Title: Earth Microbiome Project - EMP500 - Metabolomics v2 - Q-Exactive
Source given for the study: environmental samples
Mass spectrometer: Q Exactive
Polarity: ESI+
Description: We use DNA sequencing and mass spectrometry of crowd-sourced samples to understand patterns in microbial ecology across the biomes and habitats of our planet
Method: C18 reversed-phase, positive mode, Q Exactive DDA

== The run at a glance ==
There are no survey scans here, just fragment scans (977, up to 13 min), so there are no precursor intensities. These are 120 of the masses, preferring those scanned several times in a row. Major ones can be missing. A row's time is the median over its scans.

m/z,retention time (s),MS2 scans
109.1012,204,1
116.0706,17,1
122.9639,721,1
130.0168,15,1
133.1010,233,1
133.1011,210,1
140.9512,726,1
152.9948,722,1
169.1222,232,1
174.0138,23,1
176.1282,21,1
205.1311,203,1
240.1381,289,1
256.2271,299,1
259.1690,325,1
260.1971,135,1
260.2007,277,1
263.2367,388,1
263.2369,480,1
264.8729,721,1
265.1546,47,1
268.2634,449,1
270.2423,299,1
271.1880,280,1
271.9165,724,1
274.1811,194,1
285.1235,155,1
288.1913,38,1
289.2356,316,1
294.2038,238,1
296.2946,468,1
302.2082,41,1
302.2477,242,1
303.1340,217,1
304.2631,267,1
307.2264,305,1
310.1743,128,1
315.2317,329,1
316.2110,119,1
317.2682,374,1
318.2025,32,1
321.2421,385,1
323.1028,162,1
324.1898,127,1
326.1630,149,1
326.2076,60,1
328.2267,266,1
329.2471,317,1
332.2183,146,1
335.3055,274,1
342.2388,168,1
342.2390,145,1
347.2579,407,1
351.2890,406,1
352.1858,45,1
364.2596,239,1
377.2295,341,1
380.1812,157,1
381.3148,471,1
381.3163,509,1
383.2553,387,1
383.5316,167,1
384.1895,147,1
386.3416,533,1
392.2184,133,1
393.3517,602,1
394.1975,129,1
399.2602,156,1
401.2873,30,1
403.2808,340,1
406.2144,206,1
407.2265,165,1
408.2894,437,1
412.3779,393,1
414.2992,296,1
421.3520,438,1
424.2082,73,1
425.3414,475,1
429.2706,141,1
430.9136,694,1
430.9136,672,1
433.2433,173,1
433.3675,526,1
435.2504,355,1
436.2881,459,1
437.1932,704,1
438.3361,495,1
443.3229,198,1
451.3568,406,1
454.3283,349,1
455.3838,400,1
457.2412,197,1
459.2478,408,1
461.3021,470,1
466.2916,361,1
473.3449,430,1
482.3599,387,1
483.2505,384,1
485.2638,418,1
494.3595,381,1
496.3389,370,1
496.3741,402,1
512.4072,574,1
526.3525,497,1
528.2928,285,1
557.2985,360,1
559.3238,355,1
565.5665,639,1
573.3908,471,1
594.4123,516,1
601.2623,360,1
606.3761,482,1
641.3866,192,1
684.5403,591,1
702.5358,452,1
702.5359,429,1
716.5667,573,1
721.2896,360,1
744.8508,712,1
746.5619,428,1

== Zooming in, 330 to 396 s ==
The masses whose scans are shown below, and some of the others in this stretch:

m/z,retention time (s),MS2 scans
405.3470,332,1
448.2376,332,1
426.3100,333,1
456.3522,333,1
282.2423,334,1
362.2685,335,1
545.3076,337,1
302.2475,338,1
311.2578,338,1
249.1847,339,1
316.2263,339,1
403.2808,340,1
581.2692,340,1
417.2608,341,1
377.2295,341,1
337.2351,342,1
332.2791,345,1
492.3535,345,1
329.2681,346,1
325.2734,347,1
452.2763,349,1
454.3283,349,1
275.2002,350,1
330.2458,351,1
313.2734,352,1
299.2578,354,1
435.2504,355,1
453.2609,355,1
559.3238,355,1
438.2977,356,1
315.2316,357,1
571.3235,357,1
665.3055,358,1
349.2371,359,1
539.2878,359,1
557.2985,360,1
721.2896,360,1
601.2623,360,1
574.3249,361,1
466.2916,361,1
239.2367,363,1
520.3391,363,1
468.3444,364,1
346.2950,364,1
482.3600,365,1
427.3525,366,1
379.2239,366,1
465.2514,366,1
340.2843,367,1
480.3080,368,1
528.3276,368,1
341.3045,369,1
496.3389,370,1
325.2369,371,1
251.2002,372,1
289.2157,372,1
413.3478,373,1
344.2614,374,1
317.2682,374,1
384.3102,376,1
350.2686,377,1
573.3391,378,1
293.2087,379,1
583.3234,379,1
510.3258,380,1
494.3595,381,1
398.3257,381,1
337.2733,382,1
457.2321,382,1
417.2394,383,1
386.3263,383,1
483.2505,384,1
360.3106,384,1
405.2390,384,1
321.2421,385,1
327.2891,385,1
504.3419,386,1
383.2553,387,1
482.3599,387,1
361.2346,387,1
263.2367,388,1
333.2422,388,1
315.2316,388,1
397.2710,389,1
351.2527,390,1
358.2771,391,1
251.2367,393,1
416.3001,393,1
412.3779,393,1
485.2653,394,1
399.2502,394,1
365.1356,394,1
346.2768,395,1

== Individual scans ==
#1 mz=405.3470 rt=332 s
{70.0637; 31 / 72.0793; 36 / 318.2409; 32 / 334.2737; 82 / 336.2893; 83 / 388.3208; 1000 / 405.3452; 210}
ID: The ion is C25H45N2O2+. Estimated probability 0.99.
Peak assignments:
334.2737 C21H36NO2+ (loss of C4H9N)
336.2893 C21H38NO2+ (loss of C4H7N)
388.3208 C25H42NO2+ (loss of NH3)
405.3452 C25H45N2O2+ (precursor)

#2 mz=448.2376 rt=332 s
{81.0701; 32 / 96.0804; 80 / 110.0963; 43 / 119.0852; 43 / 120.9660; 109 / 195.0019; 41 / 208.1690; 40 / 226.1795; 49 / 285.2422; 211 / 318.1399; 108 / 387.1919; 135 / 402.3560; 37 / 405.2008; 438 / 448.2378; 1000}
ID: Fragments with one fitting formula: 119.0852 C9H11+, 110.0963 C7H12N+, 96.0804 C6H10N+, 81.0701 C6H9+.

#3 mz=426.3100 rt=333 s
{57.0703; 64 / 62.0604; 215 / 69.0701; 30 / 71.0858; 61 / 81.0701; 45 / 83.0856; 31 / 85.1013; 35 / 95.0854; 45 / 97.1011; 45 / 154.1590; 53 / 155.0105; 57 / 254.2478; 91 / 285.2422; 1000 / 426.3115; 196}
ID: Fragments with one fitting formula: 154.1590 C10H20N+, 71.0858 C5H11+, 62.0604 C2H8NO+, 57.0703 C4H9+.

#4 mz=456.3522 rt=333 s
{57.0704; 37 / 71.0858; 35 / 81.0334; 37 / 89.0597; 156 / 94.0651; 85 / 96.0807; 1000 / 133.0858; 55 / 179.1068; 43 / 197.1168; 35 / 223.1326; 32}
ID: Best ion formula, uncertain: C22H50NO8+. This scan alone may not settle the call. Estimated probability 0.71.
Peak assignments:
89.0597 C4H9O2+
133.0858 C6H13O3+
179.1068 C11H15O2+

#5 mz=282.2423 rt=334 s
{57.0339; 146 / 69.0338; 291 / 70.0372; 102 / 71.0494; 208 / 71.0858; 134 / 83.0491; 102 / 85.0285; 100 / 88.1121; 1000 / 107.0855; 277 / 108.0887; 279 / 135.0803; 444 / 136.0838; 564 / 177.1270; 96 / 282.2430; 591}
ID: The ion is C17H32NO2+. Estimated probability 0.98.
Peak assignments:
57.0339 C3H5O+
69.0338 C4H5O+
71.0494 C4H7O+
71.0858 C5H11+
83.0491 C5H7O+
85.0285 C4H5O2+
88.1121 C5H14N+
107.0855 C8H11+
135.0803 C9H11O+
282.2430 C17H32NO2+ (precursor)

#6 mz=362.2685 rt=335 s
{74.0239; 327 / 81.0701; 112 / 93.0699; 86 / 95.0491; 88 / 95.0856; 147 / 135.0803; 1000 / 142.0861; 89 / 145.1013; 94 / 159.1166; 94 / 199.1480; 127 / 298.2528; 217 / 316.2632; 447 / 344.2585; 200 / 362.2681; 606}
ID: The ion is C22H36NO3+. Estimated probability 0.99.
Peak assignments:
74.0239 C2H4NO2+
81.0701 C6H9+
93.0699 C7H9+
95.0491 C6H7O+
95.0856 C7H11+
135.0803 C9H11O+
142.0861 C7H12NO2+
145.1013 C11H13+
159.1166 C12H15+
199.1480 C15H19+
298.2528 C21H32N+ (loss of CH2O2 + H2O)
316.2632 C21H34NO+ (loss of CH2O2)
344.2585 C22H34NO2+ (loss of H2O)
362.2681 C22H36NO3+ (precursor)

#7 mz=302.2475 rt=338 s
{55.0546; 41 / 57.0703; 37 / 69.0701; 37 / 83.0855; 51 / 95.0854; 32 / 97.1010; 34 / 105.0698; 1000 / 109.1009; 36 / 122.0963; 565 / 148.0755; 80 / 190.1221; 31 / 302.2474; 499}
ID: The ion is C20H32NO+. Estimated probability 1.00.
Peak assignments:
55.0546 C4H7+
83.0855 C6H11+
105.0698 C8H9+
122.0963 C8H12N+
148.0755 C9H10NO+
302.2474 C20H32NO+ (precursor)

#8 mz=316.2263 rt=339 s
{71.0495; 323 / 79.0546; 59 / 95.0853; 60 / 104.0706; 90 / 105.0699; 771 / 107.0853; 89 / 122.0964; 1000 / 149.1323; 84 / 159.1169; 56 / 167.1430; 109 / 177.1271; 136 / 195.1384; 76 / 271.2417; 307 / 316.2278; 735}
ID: Best ion formula, uncertain: C20H30NO2+. Estimated probability 0.56.
Peak assignments:
71.0495 C4H7O+
79.0546 C6H7+
95.0853 C7H11+
104.0706 C4H10NO2+
105.0699 C8H9+
107.0853 C8H11+
122.0964 C8H12N+
149.1323 C11H17+
159.1169 C12H15+
167.1430 C11H19O+
177.1271 C12H17O+
195.1384 C12H19O2+
316.2278 C20H30NO2+ (precursor)

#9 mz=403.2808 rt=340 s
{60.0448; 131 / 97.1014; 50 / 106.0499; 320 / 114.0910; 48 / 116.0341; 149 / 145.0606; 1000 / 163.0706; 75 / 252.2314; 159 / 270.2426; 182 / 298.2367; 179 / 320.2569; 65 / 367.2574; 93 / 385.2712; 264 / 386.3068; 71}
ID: Ion C20H39N2O6+, likely [M+H]+ of C20H38N2O6; structure open. Estimated probability 0.98.
Chance of each structure for C20H38N2O6 [M+H]+:
CC(C)CCCCCCCCCC(O)CC(=O)NCC(=O)NC(CO)C(=O)O (in silico): 0.12
CCCCCCCCCCCCC(O)CC(=O)NCC(=O)NC(CO)C(=O)O (in silico): 0.06
none of these: 0.82
Peak assignments:
60.0448 C2H6NO+
97.1014 C7H13+
106.0499 C3H8NO3+
114.0910 C6H12NO+
116.0341 C4H6NO3+
145.0606 C5H9N2O3+
163.0706 C5H11N2O4+
252.2314 C16H30NO+
270.2426 C16H32NO2+
298.2367 C17H32NO3+

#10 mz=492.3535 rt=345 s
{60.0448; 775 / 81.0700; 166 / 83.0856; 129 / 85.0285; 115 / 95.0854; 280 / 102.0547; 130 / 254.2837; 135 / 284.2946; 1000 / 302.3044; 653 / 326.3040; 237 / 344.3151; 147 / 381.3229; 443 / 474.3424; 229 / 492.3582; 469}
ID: Ion C25H50NO8+, likely [M+H]+ of C25H49NO8; structure open. Estimated probability 0.81.
Peak assignments:
60.0448 C2H6NO+
81.0700 C6H9+
83.0856 C6H11+
85.0285 C4H5O2+
95.0854 C7H11+
102.0547 C4H8NO2+
254.2837 C17H36N+
284.2946 C18H38NO+
302.3044 C18H40NO2+
326.3040 C20H40NO2+
344.3151 C20H42NO3+
474.3424 C25H48NO7+ (loss of H2O)
492.3582 C25H50NO8+ (precursor)

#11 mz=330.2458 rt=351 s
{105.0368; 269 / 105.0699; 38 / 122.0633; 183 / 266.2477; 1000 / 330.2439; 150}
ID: Formula C18H35NO2S ([M+H]+), rings plus double bonds: 2. No structure assigned.
Peak assignments:
105.0368 C4H9OS+
122.0633 C4H12NOS+
266.2477 C17H32NO+ (loss of CH4OS)
330.2439 C18H36NO2S+ (precursor)

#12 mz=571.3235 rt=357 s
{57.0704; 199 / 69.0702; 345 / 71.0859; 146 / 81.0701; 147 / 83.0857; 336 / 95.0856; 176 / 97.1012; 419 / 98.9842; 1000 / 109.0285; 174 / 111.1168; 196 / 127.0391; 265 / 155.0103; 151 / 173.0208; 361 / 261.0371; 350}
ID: Best ion formula, uncertain: C26H52O11P+. Estimated probability 0.63.
Peak assignments:
57.0704 C4H9+
69.0702 C5H9+
71.0859 C5H11+
81.0701 C6H9+
83.0857 C6H11+
95.0856 C7H11+
97.1012 C7H13+
98.9842 H4O4P+
109.0285 C6H5O2+
111.1168 C8H15+
127.0391 C6H7O3+
155.0103 C3H8O5P+
173.0208 C3H10O6P+
261.0371 C6H14O9P+

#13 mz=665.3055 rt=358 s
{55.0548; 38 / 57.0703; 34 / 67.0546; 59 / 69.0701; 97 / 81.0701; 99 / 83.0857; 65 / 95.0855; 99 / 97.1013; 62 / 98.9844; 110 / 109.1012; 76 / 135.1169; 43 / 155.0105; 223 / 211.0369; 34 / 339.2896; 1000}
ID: Fragments with one fitting formula: 109.1012 C8H13+, 97.1013 C7H13+, 95.0855 C7H11+, 83.0857 C6H11+, 81.0701 C6H9+, 69.0701 C5H9+, 67.0546 C5H7+.

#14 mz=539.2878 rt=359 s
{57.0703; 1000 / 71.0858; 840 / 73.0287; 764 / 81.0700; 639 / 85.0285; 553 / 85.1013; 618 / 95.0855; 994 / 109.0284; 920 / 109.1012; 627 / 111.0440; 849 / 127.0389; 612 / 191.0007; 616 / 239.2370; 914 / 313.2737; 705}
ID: The ion is C25H47O10S+. Another ion of the same compound would help confirm this. Estimated probability 0.93.
Peak assignments:
57.0703 C4H9+
71.0858 C5H11+
73.0287 C3H5O2+
81.0700 C6H9+
85.0285 C4H5O2+
85.1013 C6H13+
95.0855 C7H11+
109.0284 C6H5O2+
109.1012 C8H13+
111.0440 C6H7O2+
127.0389 C6H7O3+
191.0007 C6H7O5S+
239.2370 C16H31O+
313.2737 C19H37O3+

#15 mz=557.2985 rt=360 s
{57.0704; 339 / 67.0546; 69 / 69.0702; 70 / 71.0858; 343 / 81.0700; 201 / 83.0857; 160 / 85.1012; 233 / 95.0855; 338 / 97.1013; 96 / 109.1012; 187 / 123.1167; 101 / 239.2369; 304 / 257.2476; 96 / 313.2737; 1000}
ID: Likely the lipid SQMG 16:0 (C25H48O11S, [M+H]+). Estimated probability 0.73.
Peak assignments:
57.0704 C4H9+
67.0546 C5H7+
69.0702 C5H9+
71.0858 C5H11+
81.0700 C6H9+
83.0857 C6H11+
85.1012 C6H13+
95.0855 C7H11+
97.1013 C7H13+
109.1012 C8H13+
123.1167 C9H15+
239.2369 C16H31O+
257.2476 C16H33O2+
313.2737 C19H37O3+

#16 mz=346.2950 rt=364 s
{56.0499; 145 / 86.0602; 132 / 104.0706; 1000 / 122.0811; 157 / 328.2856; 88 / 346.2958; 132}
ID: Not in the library, but it fragments like GABA-C15:0 (CCCCCCCCCCCCCCC(=O)NCCCC(=O)O) offset by +18.0106 = +H2O. That gives C19H40NO4+. The scaffold is a hypothesis.
Peak assignments:
86.0602 C4H8NO+
104.0706 C4H10NO2+
122.0811 C4H12NO3+
328.2856 C19H38NO3+ (loss of H2O)
346.2958 C19H40NO4+ (precursor)

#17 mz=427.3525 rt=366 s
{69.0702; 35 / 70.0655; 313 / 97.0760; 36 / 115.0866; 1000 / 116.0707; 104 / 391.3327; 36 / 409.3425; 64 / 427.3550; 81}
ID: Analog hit: FA 16:1 amide of ornithine | [M+H]+ | delta +58.0419 | +C3H6O. Likely C24H46N2O4, observed as [M+H]+. The link is tentative.
Peak assignments:
69.0702 C5H9+
70.0655 C4H8N+
97.0760 C5H9N2+
115.0866 C5H11N2O+
116.0707 C5H10NO2+
391.3327 C24H43N2O2+ (loss of 2 H2O)
409.3425 C24H45N2O3+ (loss of H2O)
427.3550 C24H47N2O4+ (precursor)

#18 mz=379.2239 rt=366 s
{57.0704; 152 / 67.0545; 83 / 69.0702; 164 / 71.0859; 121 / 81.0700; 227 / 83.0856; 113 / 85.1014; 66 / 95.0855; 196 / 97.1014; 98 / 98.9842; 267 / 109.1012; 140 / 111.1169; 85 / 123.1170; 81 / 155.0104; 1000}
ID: Formula only (level 4): C18H35O6P, [M+H]+.
Peak assignments:
57.0704 C4H9+
67.0545 C5H7+
69.0702 C5H9+
71.0859 C5H11+
81.0700 C6H9+
83.0856 C6H11+
85.1014 C6H13+
95.0855 C7H11+
97.1014 C7H13+
98.9842 H4O4P+
109.1012 C8H13+
111.1169 C8H15+
123.1170 C9H15+
155.0104 C3H8O5P+

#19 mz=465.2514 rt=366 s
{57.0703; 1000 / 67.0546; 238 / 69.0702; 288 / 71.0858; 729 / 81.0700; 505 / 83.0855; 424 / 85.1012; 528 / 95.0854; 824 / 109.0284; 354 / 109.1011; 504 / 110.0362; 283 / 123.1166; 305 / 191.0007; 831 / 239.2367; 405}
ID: Fragments with one fitting formula: 123.1166 C9H15+, 109.1011 C8H13+, 109.0284 C6H5O2+, 95.0854 C7H11+, 85.1012 C6H13+, 83.0855 C6H11+, 81.0700 C6H9+, 71.0858 C5H11+, 69.0702 C5H9+, 67.0546 C5H7+, 57.0703 C4H9+. Formula candidates: C22H41O8S+ 0.16.

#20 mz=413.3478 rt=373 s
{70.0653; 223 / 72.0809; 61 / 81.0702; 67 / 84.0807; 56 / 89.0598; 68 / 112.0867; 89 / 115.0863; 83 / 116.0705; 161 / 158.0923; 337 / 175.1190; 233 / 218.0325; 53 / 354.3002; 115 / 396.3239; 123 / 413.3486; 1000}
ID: C22H44N4O3, [M+H]+: C16:0 N-Acyl Arginine or an isomer (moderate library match). CCCCCCCCCCCCCCCC(=O)NC(CCCNC(=N)N)C(=O)O Chain isomers are possible.
Peak assignments:
70.0653 C4H8N+
72.0809 C4H10N+
81.0702 C6H9+
112.0867 C5H10N3+
115.0863 C5H11N2O+
116.0705 C5H10NO2+
158.0923 C6H12N3O2+
175.1190 C6H15N4O2+
354.3002 C21H40NO3+ (loss of CH5N3)
413.3486 C22H45N4O3+ (precursor)

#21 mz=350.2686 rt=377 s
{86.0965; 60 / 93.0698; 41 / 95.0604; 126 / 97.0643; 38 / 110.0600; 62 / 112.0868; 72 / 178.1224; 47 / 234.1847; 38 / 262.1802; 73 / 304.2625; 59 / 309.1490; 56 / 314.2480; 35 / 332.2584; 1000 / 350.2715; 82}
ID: The ion is C21H36NO3+. Estimated probability 0.99.
Chance of each structure for C21H35NO3 [M+H]+:
Neovasipyridone A, CCC(=O)C1=CN(CC(C)CC)C(C(C)=CC(C)CC)C(C)(O)C1=O: 0.15
none of these: 0.85
Peak assignments:
86.0965 C5H12N+
93.0698 C7H9+
110.0600 C6H8NO+
178.1224 C11H16NO+
262.1802 C16H24NO2+ (loss of C5H12O)
304.2625 C20H34NO+ (loss of CH2O2)
332.2584 C21H34NO2+ (loss of H2O)
350.2715 C21H36NO3+ (precursor)

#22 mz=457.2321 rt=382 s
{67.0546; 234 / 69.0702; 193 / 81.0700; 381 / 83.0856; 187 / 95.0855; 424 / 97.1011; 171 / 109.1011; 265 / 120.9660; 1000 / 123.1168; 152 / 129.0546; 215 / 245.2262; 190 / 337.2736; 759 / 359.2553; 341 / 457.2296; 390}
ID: The ion is C21H39NaO7P+. Estimated probability 0.97.
Peak assignments:
67.0546 C5H7+
69.0702 C5H9+
81.0700 C6H9+
83.0856 C6H11+
95.0855 C7H11+
97.1011 C7H13+
109.1011 C8H13+
123.1168 C9H15+
129.0546 C6H9O3+
245.2262 C18H29+
359.2553 C21H36NaO3+ (loss of H3PO4)
457.2296 C21H39NaO7P+ (precursor)

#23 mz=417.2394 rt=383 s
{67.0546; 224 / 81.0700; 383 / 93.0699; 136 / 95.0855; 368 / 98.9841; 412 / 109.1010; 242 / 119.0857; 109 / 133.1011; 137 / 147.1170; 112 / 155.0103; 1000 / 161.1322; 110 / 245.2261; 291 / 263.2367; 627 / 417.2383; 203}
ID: Best ion formula, uncertain: C21H38O6P+. Estimated probability 0.64.
Chance of each structure for C21H37O6P [M+H]+:
CPA(18:2(9Z,12Z)/0:0), CCCCCC=CCC=CCCCCCCCC(=O)OCC1COP(=O)(O)O1: 0.29
none of these: 0.71
Peak assignments:
67.0546 C5H7+
81.0700 C6H9+
93.0699 C7H9+
95.0855 C7H11+
98.9841 H4O4P+
109.1010 C8H13+
119.0857 C9H11+
133.1011 C10H13+
147.1170 C11H15+
155.0103 C3H8O5P+
161.1322 C12H17+
245.2261 C18H29+
263.2367 C18H31O+
417.2383 C21H38O6P+ (precursor)

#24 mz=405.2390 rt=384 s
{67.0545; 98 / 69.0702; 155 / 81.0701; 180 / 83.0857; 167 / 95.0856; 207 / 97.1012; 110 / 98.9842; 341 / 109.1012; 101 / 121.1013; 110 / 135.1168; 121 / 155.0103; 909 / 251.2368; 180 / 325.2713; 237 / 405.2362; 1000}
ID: Fragments with one fitting formula: 135.1168 C10H15+, 121.1013 C9H13+, 109.1012 C8H13+, 97.1012 C7H13+, 95.0856 C7H11+, 83.0857 C6H11+, 81.0701 C6H9+, 69.0702 C5H9+, 67.0545 C5H7+.

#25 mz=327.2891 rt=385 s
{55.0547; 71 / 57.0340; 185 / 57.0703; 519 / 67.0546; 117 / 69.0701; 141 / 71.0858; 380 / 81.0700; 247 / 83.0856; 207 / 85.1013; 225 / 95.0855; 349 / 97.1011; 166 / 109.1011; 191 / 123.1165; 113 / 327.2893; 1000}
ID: Tentatively the lipid MG 17:0 (C20H40O4, [M+H-H2O]+). Estimated probability 0.57.
Peak assignments:
55.0547 C4H7+
57.0340 C3H5O+
57.0703 C4H9+
67.0546 C5H7+
69.0701 C5H9+
71.0858 C5H11+
81.0700 C6H9+
83.0856 C6H11+
85.1013 C6H13+
95.0855 C7H11+
97.1011 C7H13+
109.1011 C8H13+
123.1165 C9H15+
327.2893 C20H39O3+ (precursor)

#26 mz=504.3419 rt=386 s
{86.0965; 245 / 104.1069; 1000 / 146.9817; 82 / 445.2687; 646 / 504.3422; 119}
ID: Tentatively the lipid LPC O-16:0 (C24H52NO6P, [M+Na]+). Estimated probability 0.64.
Peak assignments:
86.0965 C5H12N+
104.1069 C5H14NO+
146.9817 C2H5NaO4P+
445.2687 C21H43NaO6P+ (loss of C3H9N)
504.3422 C24H52NNaO6P+ (precursor)

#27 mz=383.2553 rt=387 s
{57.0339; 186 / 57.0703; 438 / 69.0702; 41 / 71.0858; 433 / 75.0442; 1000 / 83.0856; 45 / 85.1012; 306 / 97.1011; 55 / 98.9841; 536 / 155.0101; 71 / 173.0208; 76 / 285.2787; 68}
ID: Tentatively the lipid LPA O-15:0 (C18H39O6P, [M+H]+). Estimated probability 0.77.
Peak assignments:
57.0339 C3H5O+
57.0703 C4H9+
69.0702 C5H9+
71.0858 C5H11+
75.0442 C3H7O2+
83.0856 C6H11+
85.1012 C6H13+
97.1011 C7H13+
98.9841 H4O4P+
155.0101 C3H8O5P+
173.0208 C3H10O6P+
285.2787 C18H37O2+ (loss of H3PO4)

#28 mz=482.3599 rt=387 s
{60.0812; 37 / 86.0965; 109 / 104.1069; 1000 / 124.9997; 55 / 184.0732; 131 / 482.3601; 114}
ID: Comes out with scan 26, and the two masses fit one molecule, C24H52NO6P, as [M+Na]+ there and [M+H]+ here. [M+H]+ of LPC O-16:0, C24H52NO6P; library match, given at the level the spectrum supports. The spectrum gives chain length, not branching or attachment site.
Peak assignments:
60.0812 C3H10N+
86.0965 C5H12N+
104.1069 C5H14NO+
124.9997 C2H6O4P+
184.0732 C5H15NO4P+
482.3601 C24H53NO6P+ (precursor)

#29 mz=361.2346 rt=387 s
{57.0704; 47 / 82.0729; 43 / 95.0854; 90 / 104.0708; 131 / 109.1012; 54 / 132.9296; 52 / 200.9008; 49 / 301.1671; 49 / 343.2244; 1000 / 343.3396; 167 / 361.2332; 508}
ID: Best ion formula, uncertain: C20H34NaO4+. Estimated probability 0.53.
Chance of each structure for C20H34O4 [M+Na]+:
11-Deoxy-PGE1, CCCCCC(O)C=CC1CCC(=O)C1CCCCCCC(=O)O: 0.15
none of these: 0.85
Peak assignments:
57.0704 C4H9+
95.0854 C7H11+
109.1012 C8H13+
343.2244 C20H32NaO3+ (loss of H2O)
361.2332 C20H34NaO4+ (precursor)

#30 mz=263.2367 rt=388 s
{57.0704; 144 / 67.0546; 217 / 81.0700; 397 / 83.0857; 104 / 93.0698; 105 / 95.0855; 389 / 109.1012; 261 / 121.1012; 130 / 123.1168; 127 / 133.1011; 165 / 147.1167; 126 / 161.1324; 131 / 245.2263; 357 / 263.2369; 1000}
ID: The ion is C18H31O+. Estimated probability 1.00. Class: Fatty Acyls.
Peak assignments:
57.0704 C4H9+
67.0546 C5H7+
81.0700 C6H9+
83.0857 C6H11+
93.0698 C7H9+
95.0855 C7H11+
109.1012 C8H13+
121.1012 C9H13+
123.1168 C9H15+
133.1011 C10H13+
147.1167 C11H15+
161.1324 C12H17+
245.2263 C18H29+ (loss of H2O)
263.2369 C18H31O+ (precursor)

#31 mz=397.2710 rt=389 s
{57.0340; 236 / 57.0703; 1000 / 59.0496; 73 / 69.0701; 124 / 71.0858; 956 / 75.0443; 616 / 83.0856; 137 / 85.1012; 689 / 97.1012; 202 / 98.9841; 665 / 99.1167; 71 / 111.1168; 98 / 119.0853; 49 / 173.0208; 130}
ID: Tentatively the lipid LPA O-16:0 (C19H41O6P, [M+H]+). Estimated probability 0.53.
Peak assignments:
57.0340 C3H5O+
57.0703 C4H9+
59.0496 C3H7O+
69.0701 C5H9+
71.0858 C5H11+
75.0443 C3H7O2+
83.0856 C6H11+
85.1012 C6H13+
97.1012 C7H13+
98.9841 H4O4P+
99.1167 C7H15+
111.1168 C8H15+
119.0853 C9H11+
173.0208 C3H10O6P+

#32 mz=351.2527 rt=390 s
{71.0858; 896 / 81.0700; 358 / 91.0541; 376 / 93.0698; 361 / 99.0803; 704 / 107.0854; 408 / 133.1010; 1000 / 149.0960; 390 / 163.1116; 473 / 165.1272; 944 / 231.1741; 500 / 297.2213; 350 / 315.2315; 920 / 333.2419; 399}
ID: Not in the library, but it fragments like Oxandrolone (CC12COC(=O)CC1CCC1C2CCC2(C)C1CCC2(C)O) offset by +44.0262 = +C2H4O. That gives C21H34O4 ([M+H]+). The formula is firmer than the structure.
Peak assignments:
81.0700 C6H9+
91.0541 C7H7+
93.0698 C7H9+
99.0803 C6H11O+
107.0854 C8H11+
133.1010 C10H13+
149.0960 C10H13O+
163.1116 C11H15O+
165.1272 C11H17O+
231.1741 C16H23O+
297.2213 C21H29O+ (loss of 3 H2O)
315.2315 C21H31O2+ (loss of 2 H2O)
333.2419 C21H33O3+ (loss of H2O)

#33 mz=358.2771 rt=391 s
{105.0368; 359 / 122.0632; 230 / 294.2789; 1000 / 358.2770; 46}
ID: Best ion formula, uncertain: C20H40NO2S+. Estimated probability 0.64.
Chance of each structure for C20H39NO2S [M+H]+:
CCCCCCC=CCCCCCCCC(=O)NCCCS(C)=O (in silico): 0.12
none of these: 0.88
Peak assignments:
105.0368 C4H9OS+
122.0632 C4H12NOS+
294.2789 C19H36NO+ (loss of CH4OS)
358.2770 C20H40NO2S+ (precursor)

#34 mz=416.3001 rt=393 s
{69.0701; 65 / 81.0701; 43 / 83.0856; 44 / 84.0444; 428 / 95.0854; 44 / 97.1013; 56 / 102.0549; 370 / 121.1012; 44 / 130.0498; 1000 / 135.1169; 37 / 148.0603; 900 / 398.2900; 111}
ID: Ion C22H42NO6+, likely [M+H]+ of C22H41NO6; structure open. Estimated probability 0.99. Class: Carboxylic acids and derivatives.
Chance of each structure for C22H41NO6 [M+H]+:
CCCCCCCCCCCCCCC(O)CC(=O)NC(CCC(=O)O)C(=O)O (in silico): 0.19
none of these: 0.81
Peak assignments:
69.0701 C5H9+
81.0701 C6H9+
83.0856 C6H11+
84.0444 C4H6NO+
95.0854 C7H11+
97.1013 C7H13+
102.0549 C4H8NO2+
121.1012 C9H13+
130.0498 C5H8NO3+
148.0603 C5H10NO4+
398.2900 C22H40NO5+ (loss of H2O)

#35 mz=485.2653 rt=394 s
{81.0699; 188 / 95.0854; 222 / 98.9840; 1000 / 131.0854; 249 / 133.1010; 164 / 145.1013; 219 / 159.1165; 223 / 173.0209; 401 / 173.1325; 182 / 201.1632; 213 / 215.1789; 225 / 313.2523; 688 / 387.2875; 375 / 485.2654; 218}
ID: Likely the lipid LPA 22:5 (C25H41O7P, [M+H]+). Estimated probability 0.76.
Peak assignments:
81.0699 C6H9+
95.0854 C7H11+
98.9840 H4O4P+
131.0854 C10H11+
133.1010 C10H13+
145.1013 C11H13+
159.1165 C12H15+
173.0209 C3H10O6P+
173.1325 C13H17+
201.1632 C15H21+
215.1789 C16H23+
313.2523 C22H33O+
485.2654 C25H42O7P+ (precursor)

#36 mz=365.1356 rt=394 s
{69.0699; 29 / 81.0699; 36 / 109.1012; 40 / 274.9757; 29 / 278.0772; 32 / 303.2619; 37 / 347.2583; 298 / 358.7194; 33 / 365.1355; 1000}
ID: The ion is C20H22NaO5+. Another ion of the same compound would help confirm this.

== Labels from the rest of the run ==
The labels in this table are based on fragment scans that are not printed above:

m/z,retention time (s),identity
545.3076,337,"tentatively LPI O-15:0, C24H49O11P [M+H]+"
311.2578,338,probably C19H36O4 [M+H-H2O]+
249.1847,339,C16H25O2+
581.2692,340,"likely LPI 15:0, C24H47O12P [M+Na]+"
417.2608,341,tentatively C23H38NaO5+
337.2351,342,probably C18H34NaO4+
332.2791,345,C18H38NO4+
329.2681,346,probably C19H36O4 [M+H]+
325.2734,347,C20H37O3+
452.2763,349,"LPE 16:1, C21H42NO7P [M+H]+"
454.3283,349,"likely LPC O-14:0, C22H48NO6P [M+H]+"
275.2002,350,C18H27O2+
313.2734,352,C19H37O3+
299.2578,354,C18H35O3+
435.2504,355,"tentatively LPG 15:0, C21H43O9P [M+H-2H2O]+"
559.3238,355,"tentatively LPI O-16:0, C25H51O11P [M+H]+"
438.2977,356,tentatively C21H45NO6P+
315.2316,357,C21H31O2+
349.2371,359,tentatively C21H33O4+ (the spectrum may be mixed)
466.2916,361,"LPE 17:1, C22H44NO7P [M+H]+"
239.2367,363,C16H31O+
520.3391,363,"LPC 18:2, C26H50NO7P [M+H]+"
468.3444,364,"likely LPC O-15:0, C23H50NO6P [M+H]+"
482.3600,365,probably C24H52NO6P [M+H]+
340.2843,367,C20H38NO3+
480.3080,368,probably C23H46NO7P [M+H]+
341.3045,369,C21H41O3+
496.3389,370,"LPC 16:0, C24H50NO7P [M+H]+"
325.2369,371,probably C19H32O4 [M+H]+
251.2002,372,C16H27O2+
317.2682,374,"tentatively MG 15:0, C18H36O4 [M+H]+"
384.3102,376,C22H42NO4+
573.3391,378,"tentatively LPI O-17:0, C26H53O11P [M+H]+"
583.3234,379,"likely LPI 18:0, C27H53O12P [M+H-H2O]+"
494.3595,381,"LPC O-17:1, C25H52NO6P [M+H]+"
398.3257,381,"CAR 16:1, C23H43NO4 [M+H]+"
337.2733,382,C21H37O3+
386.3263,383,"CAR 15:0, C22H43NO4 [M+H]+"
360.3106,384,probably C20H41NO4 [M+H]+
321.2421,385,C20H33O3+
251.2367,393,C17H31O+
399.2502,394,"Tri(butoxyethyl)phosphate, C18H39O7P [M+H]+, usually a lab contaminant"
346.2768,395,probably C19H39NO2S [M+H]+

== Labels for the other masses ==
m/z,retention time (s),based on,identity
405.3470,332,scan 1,C25H45N2O2+
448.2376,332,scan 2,unlabelled
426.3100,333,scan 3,unlabelled
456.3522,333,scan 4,tentatively C22H50NO8+
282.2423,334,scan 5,C17H32NO2+
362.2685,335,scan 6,C22H36NO3+
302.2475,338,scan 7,C20H32NO+
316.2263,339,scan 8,tentatively C20H30NO2+
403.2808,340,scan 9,probably C20H38N2O6 [M+H]+
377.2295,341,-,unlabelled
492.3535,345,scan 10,probably C25H49NO8 [M+H]+
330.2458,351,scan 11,probably C18H35NO2S [M+H]+
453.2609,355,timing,probably [M+H-H2O]+ of the molecule that gives 435.2504 (tentatively LPG 15:0)
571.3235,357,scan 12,tentatively C26H52O11P+
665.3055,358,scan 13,unlabelled
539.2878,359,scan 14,probably C25H47O10S+
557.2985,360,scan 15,"likely SQMG 16:0, C25H48O11S [M+H]+"
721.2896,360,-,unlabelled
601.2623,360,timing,probably [M+2Na-H]+ of the molecule that gives 557.2985 (likely SQMG 16:0)
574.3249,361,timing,probably [M+NH4]+ of the molecule that gives 557.2985 (likely SQMG 16:0)
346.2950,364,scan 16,C19H40NO4+
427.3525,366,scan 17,probably C24H46N2O4 [M+H]+
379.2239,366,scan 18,probably C18H35O6P [M+H]+
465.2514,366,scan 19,unlabelled
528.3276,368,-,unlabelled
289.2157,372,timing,probably [M+H-2H2O]+ of the molecule that gives 325.2369 (C19H32O4)
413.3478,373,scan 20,"tentatively C16:0 N-Acyl Arginine or an isomer, C22H44N4O3 [M+H]+"
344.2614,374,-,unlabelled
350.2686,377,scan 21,C21H36NO3+
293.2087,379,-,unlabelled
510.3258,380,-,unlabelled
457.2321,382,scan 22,C21H39NaO7P+
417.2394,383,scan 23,tentatively C21H38O6P+
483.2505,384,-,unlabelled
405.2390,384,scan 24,unlabelled
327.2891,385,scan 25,"tentatively MG 17:0, C20H40O4 [M+H-H2O]+"
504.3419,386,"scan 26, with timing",probably [M+Na]+ of the molecule that gives 482.3599 (putatively LPC O-16:0)
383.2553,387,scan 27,"tentatively LPA O-15:0, C18H39O6P [M+H]+"
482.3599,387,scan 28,"putatively LPC O-16:0, C24H52NO6P [M+H]+"
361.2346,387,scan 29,tentatively C20H34NaO4+
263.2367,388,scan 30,C18H31O+
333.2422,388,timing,probably [M+H-H2O]+ of the molecule that gives 351.2527 (C21H34O4)
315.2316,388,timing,probably [M+H-2H2O]+ of the molecule that gives 351.2527 (C21H34O4)
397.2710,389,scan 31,"tentatively LPA O-16:0, C19H41O6P [M+H]+"
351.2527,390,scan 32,probably C21H34O4 [M+H]+
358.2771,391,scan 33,tentatively C20H40NO2S+
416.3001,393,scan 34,probably C22H41NO6 [M+H]+
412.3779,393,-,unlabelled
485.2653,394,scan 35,"likely LPA 22:5, C25H41O7P [M+H]+"
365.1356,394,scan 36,probably C20H22NaO5+

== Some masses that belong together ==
- At 355 s, 2 masses probably come from one molecule, tentatively LPG 15:0 (C21H43O9P): 435.2504 [M+H-2H2O]+ and 453.2609 [M+H-H2O]+.
- At 360 s, 3 masses probably come from one molecule, likely SQMG 16:0 (C25H48O11S): 557.2985 [M+H]+, 574.3249 [M+NH4]+ and 601.2623 [M+2Na-H]+.
- At 371 s, 2 masses probably come from one molecule, C19H32O4: 325.2369 [M+H]+ and 289.2157 [M+H-2H2O]+.
- At 387 s, 2 masses probably come from one molecule, putatively LPC O-16:0 (C24H52NO6P): 482.3599 [M+H]+ and 504.3419 [M+Na]+.
- At 390 s, 3 masses probably come from one molecule, C21H34O4: 351.2527 [M+H]+, 333.2422 [M+H-H2O]+ and 315.2316 [M+H-2H2O]+.